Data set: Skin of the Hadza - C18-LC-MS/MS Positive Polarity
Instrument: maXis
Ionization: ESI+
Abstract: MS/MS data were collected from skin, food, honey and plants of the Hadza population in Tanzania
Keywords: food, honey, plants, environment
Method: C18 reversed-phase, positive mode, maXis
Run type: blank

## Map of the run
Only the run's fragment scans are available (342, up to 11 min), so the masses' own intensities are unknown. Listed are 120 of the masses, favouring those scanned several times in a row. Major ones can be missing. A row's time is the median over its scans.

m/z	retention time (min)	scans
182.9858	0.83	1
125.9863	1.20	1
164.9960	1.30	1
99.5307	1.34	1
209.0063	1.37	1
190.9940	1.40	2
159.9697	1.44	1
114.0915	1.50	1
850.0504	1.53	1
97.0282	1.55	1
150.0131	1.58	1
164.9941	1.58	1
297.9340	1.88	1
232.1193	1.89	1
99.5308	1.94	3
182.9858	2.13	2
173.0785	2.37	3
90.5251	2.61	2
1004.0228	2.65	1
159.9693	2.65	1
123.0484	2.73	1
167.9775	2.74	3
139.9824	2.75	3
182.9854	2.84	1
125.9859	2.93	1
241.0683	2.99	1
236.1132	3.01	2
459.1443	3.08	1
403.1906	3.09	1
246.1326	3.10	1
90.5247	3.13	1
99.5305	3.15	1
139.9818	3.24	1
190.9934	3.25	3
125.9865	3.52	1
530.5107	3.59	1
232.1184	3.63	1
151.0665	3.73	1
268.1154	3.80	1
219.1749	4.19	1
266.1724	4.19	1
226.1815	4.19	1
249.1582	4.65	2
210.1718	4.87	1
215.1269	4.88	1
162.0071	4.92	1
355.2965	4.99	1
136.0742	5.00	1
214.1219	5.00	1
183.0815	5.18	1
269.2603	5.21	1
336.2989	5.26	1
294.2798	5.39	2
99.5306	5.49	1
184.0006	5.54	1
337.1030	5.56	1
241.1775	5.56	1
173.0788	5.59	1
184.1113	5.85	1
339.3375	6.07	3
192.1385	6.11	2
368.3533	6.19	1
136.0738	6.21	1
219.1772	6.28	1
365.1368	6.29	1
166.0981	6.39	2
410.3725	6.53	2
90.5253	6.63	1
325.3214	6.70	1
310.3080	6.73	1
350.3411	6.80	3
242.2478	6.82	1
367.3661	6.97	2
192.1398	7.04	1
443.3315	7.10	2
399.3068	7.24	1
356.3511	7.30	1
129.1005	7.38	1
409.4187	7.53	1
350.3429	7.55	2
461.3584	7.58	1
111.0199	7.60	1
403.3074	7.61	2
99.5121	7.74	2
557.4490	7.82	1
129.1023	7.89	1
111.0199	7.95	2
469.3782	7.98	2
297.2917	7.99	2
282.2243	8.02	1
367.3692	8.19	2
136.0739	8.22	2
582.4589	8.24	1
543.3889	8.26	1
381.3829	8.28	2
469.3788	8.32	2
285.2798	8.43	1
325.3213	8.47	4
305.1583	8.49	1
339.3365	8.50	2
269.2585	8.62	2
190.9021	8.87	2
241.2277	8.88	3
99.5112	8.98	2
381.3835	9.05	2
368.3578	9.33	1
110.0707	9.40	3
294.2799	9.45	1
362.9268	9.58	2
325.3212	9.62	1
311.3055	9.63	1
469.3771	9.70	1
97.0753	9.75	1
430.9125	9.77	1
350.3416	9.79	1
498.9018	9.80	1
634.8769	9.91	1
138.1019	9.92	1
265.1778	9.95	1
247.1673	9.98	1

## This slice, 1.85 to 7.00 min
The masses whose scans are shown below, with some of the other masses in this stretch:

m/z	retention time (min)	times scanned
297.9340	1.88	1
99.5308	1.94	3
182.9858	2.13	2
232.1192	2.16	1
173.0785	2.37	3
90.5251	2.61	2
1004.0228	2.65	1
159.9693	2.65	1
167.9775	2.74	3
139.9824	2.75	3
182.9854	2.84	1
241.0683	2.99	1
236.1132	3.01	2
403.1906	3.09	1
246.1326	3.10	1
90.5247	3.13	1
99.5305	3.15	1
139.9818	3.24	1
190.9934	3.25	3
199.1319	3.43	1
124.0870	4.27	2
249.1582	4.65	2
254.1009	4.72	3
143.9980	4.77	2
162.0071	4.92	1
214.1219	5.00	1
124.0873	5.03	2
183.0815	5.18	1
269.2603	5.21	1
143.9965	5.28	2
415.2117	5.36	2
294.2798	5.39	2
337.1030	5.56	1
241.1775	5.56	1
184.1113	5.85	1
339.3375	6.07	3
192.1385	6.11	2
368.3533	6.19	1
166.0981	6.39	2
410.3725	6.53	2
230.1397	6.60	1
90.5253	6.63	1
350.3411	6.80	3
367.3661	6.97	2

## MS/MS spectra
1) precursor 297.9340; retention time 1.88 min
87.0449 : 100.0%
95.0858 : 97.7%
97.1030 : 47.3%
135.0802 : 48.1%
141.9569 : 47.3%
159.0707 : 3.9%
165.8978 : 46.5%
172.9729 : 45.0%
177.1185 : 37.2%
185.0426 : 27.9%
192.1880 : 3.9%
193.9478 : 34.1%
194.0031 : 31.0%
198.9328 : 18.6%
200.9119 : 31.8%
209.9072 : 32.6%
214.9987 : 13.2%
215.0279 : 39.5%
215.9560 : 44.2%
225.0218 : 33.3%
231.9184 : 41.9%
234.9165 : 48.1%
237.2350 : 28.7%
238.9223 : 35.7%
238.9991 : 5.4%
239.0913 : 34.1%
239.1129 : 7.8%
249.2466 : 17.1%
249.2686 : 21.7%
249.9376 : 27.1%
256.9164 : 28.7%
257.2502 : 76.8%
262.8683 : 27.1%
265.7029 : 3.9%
Fragments with one fitting formula: 95.0858 C7H11+, 87.0449 C4H7O2+. No confident formula. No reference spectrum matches.

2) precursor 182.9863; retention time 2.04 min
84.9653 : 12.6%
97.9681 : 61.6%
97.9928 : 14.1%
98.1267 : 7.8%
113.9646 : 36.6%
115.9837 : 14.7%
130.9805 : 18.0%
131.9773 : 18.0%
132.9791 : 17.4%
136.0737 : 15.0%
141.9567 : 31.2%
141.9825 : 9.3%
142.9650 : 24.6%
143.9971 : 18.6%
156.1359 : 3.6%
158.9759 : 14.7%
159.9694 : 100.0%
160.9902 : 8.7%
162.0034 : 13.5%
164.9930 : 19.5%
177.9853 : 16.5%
Reads as inorganic or metal-containing ion.

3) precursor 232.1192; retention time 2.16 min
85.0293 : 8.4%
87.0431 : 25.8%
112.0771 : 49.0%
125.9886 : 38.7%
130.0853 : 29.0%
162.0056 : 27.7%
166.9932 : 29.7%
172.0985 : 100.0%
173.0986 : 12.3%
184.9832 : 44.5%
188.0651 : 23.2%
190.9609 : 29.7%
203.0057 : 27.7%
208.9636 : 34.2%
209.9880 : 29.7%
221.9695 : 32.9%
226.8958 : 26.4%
Tentative composition C10H18NO5+. Some main peaks are unassigned, so the spectrum may be mixed.

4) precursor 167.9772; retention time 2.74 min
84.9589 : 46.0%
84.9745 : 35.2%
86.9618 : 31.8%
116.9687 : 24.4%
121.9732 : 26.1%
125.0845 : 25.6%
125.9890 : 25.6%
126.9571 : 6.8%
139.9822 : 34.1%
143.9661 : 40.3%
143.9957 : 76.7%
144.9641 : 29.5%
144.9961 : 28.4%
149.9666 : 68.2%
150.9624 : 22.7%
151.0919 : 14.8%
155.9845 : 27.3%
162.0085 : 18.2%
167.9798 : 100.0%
Precursor loses H2O to 149.9666, CO to 139.9822. No confident formula. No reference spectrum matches.

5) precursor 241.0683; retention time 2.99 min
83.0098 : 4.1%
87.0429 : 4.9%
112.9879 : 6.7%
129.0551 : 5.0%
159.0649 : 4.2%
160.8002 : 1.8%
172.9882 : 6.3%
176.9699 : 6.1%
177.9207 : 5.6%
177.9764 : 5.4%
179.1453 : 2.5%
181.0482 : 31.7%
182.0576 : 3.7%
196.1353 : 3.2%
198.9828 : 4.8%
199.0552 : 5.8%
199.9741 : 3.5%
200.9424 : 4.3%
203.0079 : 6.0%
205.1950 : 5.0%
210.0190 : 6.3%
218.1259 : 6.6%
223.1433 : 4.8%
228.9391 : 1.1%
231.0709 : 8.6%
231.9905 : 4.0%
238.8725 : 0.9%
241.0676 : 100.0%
Tentatively triacetin, CC(=O)OCC(COC(C)=O)OC(C)=O (C9H14O6, [M+Na]+).

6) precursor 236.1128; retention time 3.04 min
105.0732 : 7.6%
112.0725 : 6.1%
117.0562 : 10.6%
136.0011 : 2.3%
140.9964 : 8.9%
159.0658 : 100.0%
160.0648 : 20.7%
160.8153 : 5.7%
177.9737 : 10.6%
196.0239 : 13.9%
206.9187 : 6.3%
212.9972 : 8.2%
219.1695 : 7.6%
Elutes with scan 5, and the two masses fit one molecule, C9H14O6, as [M+Na]+ there and [M+NH4]+ here. So this ion is probably C9H18NO6+.
Chance of each structure for C9H14O6 [M+NH4]+: triacetin, CC(=O)OCC(COC(C)=O)OC(C)=O 21% | something else 79%
Peaks: 117.0562: C5H9O3+ | 159.0658: C7H11O4+

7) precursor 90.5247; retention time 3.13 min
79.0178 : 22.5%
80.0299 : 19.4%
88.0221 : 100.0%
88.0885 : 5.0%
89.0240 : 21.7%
No confident formula. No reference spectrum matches.

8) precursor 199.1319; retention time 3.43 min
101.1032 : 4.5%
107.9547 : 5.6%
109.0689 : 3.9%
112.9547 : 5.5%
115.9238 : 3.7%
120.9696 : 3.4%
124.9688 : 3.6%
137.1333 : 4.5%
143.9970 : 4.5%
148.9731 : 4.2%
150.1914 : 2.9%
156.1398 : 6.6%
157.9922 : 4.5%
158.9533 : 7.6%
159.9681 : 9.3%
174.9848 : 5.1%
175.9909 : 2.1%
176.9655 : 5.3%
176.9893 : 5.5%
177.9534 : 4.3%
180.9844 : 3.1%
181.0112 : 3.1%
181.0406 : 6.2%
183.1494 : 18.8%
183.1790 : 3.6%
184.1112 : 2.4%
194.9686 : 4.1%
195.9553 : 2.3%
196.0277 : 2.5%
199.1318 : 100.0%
Fragments with one fitting formula: 137.1333 C10H17+. No confident formula. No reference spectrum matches.

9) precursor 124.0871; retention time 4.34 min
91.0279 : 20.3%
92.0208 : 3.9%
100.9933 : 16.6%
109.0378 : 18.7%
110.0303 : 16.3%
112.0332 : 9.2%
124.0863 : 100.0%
Ion C6H10N3+, likely [M+H]+ of C6H9N3; structure open.

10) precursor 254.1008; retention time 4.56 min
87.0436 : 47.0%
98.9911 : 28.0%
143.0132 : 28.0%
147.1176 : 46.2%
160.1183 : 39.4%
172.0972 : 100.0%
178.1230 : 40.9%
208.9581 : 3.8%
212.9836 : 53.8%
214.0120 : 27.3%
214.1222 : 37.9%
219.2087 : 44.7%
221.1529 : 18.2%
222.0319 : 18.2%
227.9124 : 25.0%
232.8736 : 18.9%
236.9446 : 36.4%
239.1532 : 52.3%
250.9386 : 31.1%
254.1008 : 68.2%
Fragments with one fitting formula: 87.0436 C4H7O2+. No confident formula. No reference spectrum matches.

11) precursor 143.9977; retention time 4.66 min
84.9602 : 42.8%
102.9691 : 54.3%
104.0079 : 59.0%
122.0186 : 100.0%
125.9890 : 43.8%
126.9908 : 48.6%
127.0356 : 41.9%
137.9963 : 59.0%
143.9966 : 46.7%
Reads as inorganic or metal-containing ion. A better scan would help confirm this.

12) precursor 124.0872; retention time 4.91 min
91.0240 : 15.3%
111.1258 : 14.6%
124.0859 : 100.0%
The ion is C6H10N3+. A better scan would help confirm this.

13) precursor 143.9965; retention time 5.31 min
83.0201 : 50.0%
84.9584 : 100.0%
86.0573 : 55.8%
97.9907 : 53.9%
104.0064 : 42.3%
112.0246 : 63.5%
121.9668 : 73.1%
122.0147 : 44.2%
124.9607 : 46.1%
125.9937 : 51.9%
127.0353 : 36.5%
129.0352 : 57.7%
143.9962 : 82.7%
Reads as inorganic or metal-containing ion. A better scan would help confirm this.

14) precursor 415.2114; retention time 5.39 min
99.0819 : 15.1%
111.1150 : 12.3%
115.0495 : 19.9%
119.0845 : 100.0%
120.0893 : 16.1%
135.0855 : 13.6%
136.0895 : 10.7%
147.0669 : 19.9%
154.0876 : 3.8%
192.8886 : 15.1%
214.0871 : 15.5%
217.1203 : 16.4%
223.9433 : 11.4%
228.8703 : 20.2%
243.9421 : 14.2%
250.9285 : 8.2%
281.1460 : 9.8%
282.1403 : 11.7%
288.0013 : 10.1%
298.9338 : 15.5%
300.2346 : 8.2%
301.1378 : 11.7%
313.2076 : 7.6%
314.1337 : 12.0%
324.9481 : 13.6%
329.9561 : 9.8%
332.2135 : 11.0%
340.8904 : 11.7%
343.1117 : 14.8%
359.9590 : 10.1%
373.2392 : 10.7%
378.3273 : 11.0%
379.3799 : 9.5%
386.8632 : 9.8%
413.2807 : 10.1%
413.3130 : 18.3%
Tentative composition C24H31O6+. Some main peaks are unassigned, so the spectrum may be mixed.

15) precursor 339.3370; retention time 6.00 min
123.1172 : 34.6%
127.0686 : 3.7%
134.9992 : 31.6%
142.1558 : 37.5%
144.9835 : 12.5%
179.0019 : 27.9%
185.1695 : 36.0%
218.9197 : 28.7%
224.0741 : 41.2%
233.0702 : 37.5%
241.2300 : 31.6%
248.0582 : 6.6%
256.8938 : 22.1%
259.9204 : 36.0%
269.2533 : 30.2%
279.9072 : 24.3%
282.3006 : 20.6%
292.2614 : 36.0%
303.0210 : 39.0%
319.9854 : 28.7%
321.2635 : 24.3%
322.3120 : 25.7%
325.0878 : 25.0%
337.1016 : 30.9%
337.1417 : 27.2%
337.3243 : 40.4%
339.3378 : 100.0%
Precursor loses NH3 to 322.3120. Fragments with one fitting formula: 123.1172 C9H15+. No confident formula. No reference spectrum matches.

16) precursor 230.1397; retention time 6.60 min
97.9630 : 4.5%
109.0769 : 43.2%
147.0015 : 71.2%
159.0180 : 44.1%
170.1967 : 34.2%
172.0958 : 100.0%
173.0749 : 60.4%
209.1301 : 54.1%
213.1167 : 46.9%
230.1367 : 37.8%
Tentative composition C11H20NO4+. Some main peaks are unassigned, so the spectrum may be mixed.

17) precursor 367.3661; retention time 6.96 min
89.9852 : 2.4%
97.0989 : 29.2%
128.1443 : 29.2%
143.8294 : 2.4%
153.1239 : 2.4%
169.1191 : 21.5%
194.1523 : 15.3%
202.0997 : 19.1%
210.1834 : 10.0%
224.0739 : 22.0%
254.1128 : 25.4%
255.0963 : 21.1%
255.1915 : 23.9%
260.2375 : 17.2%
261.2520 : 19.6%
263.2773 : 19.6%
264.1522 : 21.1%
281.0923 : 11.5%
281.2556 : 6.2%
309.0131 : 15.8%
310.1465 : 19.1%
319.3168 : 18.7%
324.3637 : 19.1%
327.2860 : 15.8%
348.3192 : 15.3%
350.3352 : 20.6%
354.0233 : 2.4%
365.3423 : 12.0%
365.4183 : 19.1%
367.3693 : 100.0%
Tentative composition C23H47N2O+. A better scan would help confirm this. Some main peaks are unassigned, so the spectrum may be mixed.

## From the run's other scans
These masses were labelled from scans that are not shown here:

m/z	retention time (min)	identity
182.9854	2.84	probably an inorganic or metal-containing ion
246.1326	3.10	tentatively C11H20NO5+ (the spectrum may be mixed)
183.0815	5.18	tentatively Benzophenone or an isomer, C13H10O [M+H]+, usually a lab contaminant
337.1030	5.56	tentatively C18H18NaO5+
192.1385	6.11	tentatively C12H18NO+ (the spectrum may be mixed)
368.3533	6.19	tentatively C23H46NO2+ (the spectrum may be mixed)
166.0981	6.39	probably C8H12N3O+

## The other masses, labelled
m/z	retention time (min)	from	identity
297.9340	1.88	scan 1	unknown
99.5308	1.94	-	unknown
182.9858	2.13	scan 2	probably an inorganic or metal-containing ion
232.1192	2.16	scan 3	tentatively C10H18NO5+ (the spectrum may be mixed)
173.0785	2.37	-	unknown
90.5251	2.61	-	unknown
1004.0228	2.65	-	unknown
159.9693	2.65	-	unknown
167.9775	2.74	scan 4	unknown
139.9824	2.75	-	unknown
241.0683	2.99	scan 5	tentatively triacetin, C9H14O6 [M+Na]+
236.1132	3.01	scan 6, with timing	probably [M+NH4]+ of the molecule that gives 241.0683 (tentatively triacetin)
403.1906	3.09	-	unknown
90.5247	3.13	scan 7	unknown
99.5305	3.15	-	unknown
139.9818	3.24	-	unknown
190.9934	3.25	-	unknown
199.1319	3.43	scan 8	unknown
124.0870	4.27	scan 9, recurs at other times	probably C6H9N3 [M+H]+ (perhaps background, or a peak's tail)
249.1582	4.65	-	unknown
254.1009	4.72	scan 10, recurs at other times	unknown (perhaps background, or a peak's tail)
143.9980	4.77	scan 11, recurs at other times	probably an inorganic or metal-containing ion (perhaps background, or a peak's tail)
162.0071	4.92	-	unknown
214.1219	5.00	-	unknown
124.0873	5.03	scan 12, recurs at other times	probably C6H10N3+ (perhaps background, or a peak's tail)
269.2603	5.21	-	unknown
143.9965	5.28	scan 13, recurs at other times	probably an inorganic or metal-containing ion (perhaps background, or a peak's tail)
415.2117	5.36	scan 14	tentatively C24H31O6+ (the spectrum may be mixed)
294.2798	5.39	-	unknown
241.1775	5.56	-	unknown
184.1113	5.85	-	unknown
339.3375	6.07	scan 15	unknown
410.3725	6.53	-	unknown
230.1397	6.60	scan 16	tentatively C11H20NO4+ (the spectrum may be mixed)
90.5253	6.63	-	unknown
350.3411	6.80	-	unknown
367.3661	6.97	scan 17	tentatively C23H47N2O+ (the spectrum may be mixed)

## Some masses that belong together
- At 2.99 min, 2 masses probably come from one molecule, tentatively triacetin (C9H14O6): 241.0683 [M+Na]+ and 236.1132 [M+NH4]+.